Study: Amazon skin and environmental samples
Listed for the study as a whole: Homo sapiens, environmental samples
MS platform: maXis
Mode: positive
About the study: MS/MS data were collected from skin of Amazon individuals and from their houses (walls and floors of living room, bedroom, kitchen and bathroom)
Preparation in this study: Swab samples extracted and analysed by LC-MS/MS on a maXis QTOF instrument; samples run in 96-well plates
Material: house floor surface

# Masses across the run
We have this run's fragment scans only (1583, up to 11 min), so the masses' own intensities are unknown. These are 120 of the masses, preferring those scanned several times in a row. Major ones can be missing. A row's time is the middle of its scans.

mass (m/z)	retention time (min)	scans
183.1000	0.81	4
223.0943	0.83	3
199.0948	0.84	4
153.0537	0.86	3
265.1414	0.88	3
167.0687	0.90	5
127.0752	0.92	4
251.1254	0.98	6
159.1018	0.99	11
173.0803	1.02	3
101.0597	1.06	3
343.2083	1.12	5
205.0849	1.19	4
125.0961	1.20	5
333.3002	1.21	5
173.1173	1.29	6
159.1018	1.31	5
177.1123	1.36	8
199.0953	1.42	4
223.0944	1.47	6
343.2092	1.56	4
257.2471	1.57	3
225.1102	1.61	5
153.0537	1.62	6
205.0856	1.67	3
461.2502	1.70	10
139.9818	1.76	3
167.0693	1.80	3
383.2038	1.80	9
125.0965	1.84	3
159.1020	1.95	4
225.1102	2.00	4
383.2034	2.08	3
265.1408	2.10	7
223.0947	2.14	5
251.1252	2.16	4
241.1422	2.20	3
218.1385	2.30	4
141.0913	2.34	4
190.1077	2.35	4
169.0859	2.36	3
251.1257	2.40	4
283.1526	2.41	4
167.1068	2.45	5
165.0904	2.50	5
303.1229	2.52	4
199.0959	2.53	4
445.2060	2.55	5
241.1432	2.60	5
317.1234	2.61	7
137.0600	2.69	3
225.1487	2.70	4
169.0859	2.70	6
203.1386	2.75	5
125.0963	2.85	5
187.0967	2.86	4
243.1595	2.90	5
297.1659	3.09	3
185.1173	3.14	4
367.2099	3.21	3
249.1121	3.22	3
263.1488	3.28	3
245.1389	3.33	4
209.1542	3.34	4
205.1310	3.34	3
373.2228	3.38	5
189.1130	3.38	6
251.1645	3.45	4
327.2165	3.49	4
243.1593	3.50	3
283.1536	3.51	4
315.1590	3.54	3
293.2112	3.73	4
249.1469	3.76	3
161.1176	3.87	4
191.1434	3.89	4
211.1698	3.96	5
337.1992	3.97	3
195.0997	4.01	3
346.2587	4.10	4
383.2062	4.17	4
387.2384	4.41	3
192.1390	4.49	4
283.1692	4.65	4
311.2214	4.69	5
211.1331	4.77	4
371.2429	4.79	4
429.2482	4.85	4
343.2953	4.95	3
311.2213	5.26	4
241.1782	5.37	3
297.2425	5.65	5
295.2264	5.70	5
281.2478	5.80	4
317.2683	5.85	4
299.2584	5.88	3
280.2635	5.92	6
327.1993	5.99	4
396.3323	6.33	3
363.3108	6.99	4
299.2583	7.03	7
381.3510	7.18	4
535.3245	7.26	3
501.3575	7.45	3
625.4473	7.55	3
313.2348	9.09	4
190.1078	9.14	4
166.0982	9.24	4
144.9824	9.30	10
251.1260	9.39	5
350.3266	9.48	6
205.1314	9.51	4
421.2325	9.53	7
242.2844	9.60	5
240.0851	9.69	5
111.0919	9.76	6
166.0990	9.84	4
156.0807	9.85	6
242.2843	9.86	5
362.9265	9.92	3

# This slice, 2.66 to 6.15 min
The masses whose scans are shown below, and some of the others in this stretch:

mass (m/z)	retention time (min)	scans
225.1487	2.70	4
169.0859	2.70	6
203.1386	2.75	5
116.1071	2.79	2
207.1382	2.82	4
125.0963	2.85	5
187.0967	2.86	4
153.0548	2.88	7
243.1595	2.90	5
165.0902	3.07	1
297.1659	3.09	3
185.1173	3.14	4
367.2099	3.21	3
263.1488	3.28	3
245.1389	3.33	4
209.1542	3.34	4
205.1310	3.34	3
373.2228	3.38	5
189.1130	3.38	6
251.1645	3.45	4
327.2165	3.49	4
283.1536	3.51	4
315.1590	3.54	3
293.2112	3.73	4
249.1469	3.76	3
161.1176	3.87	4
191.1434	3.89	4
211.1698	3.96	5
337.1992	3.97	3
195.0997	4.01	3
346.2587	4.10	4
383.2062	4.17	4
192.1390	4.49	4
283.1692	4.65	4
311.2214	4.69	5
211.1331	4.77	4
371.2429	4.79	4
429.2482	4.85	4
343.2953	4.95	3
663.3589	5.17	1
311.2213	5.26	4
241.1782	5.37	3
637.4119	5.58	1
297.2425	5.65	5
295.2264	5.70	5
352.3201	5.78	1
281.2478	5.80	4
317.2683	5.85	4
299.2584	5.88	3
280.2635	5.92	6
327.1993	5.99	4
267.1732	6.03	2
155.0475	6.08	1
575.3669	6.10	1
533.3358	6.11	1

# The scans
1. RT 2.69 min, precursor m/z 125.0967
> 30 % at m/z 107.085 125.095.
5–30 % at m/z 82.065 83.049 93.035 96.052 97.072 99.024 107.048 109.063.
Ion C8H13O+, likely [M+H]+ of C8H12O; structure open.

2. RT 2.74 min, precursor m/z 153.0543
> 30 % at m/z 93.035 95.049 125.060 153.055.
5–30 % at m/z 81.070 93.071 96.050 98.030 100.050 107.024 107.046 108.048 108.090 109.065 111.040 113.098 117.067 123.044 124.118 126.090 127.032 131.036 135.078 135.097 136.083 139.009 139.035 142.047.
Ion formula C8H9O3+; adduct and structure open. Possibly formed in the source.

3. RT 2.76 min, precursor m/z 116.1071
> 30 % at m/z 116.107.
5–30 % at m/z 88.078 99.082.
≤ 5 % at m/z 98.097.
Ion formula C6H14NO+; adduct and structure open. This scan alone may not settle the call.

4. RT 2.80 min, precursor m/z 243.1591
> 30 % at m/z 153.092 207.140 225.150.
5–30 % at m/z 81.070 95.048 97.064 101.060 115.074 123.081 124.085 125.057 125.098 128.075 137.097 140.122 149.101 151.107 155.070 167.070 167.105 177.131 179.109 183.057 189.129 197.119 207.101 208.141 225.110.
Ion formula probably C13H23O4+. This scan alone may not settle the call.

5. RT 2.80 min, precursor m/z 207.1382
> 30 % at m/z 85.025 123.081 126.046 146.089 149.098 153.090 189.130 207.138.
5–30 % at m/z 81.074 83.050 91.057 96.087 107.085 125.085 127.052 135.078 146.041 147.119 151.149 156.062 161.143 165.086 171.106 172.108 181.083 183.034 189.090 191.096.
Ion C13H19O2+, likely [M+H]+ of C13H18O2; structure open. Much of the strong signal is not assigned to this ion.

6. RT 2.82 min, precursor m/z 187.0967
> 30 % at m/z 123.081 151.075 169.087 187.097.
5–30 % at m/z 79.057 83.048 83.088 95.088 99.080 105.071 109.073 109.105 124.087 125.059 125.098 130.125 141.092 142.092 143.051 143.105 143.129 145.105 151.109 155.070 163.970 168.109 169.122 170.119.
Ion formula C9H15O4+; adduct and structure open.

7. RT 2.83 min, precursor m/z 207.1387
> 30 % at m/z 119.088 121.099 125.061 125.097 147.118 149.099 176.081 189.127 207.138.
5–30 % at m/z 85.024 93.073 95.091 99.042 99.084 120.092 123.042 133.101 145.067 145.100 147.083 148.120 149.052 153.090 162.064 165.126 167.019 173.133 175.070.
Ion formula C13H19O2+; adduct and structure open. Much of the strong signal is not assigned to this ion.

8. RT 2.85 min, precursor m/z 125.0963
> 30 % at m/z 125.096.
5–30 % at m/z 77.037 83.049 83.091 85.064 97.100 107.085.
Ion C8H13O+, likely [M+H]+ of C8H12O; structure open. This scan alone may not settle the call.
Fragment ions: 83.049 C5H7O+ | 107.085 C8H11+ | 125.096 precursor
Candidates for C8H12O [M+H]+, with the chance of each: 16% 2,3-Dimethyl-2-cyclohexen-1-one, CC1=C(C)C(=O)CCC1 | 12% 4-ethyl-4-methylcyclopent-2-en-1-one, CCC1(C)C=CC(=O)C1 | 11% 4-propan-2-ylcyclopent-2-en-1-one, CC(C)C1C=CC(=O)C1 | 3% 3-Propylcyclopent-2-en-1-one, CCCC1=CC(=O)CC1 | 58% none of these

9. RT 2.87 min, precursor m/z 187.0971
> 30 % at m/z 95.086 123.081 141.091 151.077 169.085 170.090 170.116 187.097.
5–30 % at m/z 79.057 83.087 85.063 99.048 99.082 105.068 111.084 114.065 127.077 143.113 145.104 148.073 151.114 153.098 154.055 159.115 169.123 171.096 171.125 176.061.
Ion formula C9H15O4+; adduct and structure open.

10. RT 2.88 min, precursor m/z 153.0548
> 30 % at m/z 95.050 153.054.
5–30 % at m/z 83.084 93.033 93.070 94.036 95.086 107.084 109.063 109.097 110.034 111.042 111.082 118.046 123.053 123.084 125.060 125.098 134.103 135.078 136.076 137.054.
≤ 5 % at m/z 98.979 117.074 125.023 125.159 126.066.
Ion C8H9O3+, likely [M+H]+ of C8H8O3; structure open.

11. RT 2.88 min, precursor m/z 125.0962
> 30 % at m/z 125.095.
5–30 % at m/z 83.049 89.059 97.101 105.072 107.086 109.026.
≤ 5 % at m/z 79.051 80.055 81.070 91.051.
Ion C8H13O+, likely [M+H]+ of C8H12O; structure open.
Fragment ions: 81.070 C6H9+ | 83.049 C5H7O+ | 97.101 C7H13+ | 107.086 C8H11+ | 125.095 precursor
Candidates for C8H12O [M+H]+, with the chance of each: 8% 2,3-Dimethyl-2-cyclohexen-1-one, CC1=C(C)C(=O)CCC1 | 7% 2E,7-Octadienal, C=CCCCC=CC=O | 6% 5-methylidenehept-3-en-2-one, C=C(C=CC(C)=O)CC | 5% octa-3,7-dien-2-one, C=CCCC=CC(C)=O | 74% none of these

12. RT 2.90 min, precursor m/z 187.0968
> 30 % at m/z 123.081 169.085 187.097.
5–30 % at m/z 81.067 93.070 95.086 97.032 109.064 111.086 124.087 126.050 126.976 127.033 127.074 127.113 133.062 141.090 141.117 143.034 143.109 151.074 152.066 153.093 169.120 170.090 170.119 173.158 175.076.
Ion C9H15O4+, likely [M+H]+ of C9H14O4; structure open.
Fragment ions: 93.070 C7H9+ | 95.086 C7H11+ | 109.064 C7H9O+ | 123.081 C8H11O+ | 127.074 C7H11O2+ | 141.090 C8H13O2+ | 143.034 C6H7O4+ | 151.074 C9H11O2+ | 169.085 C9H13O3+ | 187.097 precursor

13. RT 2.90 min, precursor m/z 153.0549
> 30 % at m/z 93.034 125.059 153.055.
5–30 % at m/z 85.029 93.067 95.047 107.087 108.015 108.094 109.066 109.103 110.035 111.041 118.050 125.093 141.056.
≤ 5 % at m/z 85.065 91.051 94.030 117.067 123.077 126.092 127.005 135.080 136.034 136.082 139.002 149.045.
Ion C8H9O3+, likely [M+H]+ of C8H8O3; structure open.

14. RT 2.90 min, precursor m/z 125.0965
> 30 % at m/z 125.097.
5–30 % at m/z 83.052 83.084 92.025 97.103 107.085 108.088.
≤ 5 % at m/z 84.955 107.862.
Ion formula C8H13O+; adduct and structure open. This scan alone may not settle the call.

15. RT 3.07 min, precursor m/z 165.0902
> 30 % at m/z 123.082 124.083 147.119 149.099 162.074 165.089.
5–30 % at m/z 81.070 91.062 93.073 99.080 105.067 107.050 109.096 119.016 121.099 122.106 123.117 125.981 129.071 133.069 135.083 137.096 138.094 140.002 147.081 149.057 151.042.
Losses from the precursor: H2O to 147.081, CO2 to 121.099. By mass alone: 81.070 C6H9+. No confident formula. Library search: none.

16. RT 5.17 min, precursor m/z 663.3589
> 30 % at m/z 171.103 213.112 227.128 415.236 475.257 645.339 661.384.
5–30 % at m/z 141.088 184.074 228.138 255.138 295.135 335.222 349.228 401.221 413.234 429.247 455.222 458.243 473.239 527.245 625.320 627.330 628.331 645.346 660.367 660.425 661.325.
Losses from the precursor: H2O to 645.346. No confident formula. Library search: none.

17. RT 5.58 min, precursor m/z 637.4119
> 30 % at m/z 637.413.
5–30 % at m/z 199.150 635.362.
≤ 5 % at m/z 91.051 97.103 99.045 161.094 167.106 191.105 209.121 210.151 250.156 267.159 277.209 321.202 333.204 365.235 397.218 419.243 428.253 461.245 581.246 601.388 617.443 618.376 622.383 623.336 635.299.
Losses from the precursor: 2 H2O to 601.388. By mass alone: 99.045 C5H7O2+. No confident formula. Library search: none.

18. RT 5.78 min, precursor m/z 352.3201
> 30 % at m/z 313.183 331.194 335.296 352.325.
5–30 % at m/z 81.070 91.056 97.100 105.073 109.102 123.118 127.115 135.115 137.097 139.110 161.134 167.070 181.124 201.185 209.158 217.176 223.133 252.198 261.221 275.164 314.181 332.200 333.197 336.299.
By mass alone: 109.102 C8H13+, 81.070 C6H9+. No confident formula. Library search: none.

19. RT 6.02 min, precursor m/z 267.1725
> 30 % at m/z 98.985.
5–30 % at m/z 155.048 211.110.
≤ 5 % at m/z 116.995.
C12H27O4P, seen as [M+H]+; assigned to Tributyl phosphate, CCCCOP(=O)(OCCCC)OCCCC. Class: Organic phosphoric acids and derivatives.
Fragment ions: 98.985 H4O4P+ | 155.048 C4H12O4P+ | 211.110 C8H20O4P+
Candidates for C12H27O4P [M+H]+, with the chance of each: 92% Tributyl phosphate, CCCCOP(=O)(OCCCC)OCCCC | 8% none of these

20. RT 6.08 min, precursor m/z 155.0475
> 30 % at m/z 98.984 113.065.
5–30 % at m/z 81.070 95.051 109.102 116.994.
Ion formula probably C4H12O4P+.

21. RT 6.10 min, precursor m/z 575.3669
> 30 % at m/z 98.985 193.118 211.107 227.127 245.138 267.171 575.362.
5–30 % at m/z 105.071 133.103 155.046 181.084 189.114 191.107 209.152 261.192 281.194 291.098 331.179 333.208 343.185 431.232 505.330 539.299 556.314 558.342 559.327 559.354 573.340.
Losses from the precursor: NH3 to 558.342. By mass alone: 105.071 C8H9+. No confident formula. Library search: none.

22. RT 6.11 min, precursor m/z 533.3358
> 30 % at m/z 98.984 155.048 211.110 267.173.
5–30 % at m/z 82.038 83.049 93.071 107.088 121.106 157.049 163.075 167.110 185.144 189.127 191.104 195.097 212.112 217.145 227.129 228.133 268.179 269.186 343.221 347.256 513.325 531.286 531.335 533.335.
Appears at about the same time as scan 19, and the two masses fit one molecule, C12H27O4P, as [M+H]+ there and [2M+H]+ here. The ion is then C24H55O8P2+.
Fragment ions: 83.049 C5H7O+ | 98.984 H4O4P+ | 157.049 C7H9O4+ | 163.075 C10H11O2+ | 189.127 C13H17O+ | 211.110 C8H20O4P+ | 227.129 C12H19O4+ | 347.256 C22H35O3+ | 533.335 precursor

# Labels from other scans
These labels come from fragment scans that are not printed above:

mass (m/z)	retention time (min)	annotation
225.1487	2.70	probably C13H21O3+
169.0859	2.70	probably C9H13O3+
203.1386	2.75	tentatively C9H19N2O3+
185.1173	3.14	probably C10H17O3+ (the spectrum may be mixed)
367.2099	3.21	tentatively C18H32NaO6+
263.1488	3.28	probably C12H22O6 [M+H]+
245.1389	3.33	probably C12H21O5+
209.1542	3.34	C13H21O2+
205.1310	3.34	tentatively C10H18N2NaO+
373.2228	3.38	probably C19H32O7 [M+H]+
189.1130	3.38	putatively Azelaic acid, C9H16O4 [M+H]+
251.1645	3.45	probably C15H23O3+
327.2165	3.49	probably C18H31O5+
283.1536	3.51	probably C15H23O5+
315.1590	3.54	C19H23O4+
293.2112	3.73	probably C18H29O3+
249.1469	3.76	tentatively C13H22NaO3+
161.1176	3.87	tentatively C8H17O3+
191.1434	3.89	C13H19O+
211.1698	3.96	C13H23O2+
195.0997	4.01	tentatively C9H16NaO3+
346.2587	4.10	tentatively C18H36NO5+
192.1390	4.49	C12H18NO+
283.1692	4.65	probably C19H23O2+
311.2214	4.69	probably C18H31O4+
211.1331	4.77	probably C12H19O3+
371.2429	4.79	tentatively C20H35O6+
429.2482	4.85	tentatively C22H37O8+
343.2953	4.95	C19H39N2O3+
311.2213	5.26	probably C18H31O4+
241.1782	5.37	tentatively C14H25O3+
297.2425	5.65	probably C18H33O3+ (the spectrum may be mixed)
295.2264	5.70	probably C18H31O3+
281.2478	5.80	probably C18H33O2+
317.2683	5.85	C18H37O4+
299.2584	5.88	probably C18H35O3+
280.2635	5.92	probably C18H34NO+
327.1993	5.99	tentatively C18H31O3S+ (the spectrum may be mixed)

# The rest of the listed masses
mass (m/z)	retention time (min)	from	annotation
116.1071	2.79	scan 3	probably C6H14NO+
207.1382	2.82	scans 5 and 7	probably C13H18O2 [M+H]+ (the spectrum may be mixed)
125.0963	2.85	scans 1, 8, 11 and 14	probably C8H12O [M+H]+
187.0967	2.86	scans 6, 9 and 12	probably C9H14O4 [M+H]+
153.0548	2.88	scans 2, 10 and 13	probably C8H8O3 [M+H]+
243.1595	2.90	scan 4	tentatively C13H23O4+
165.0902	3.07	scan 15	unassigned
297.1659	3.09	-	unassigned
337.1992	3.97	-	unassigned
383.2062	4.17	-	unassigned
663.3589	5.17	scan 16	unassigned
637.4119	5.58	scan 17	unassigned
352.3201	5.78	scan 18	unassigned
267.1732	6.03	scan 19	Tributyl phosphate, C12H27O4P [M+H]+, usually a lab contaminant
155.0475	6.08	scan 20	tentatively C4H12O4P+
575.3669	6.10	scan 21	unassigned
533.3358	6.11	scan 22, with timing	probably [2M+H]+ of the molecule that gives 267.1732 (Tributyl phosphate), usually a lab contaminant

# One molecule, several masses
- At 6.03 min, 2 masses probably come from one molecule, Tributyl phosphate (C12H27O4P), usually a lab contaminant: 267.1732 [M+H]+ and 533.3358 [2M+H]+.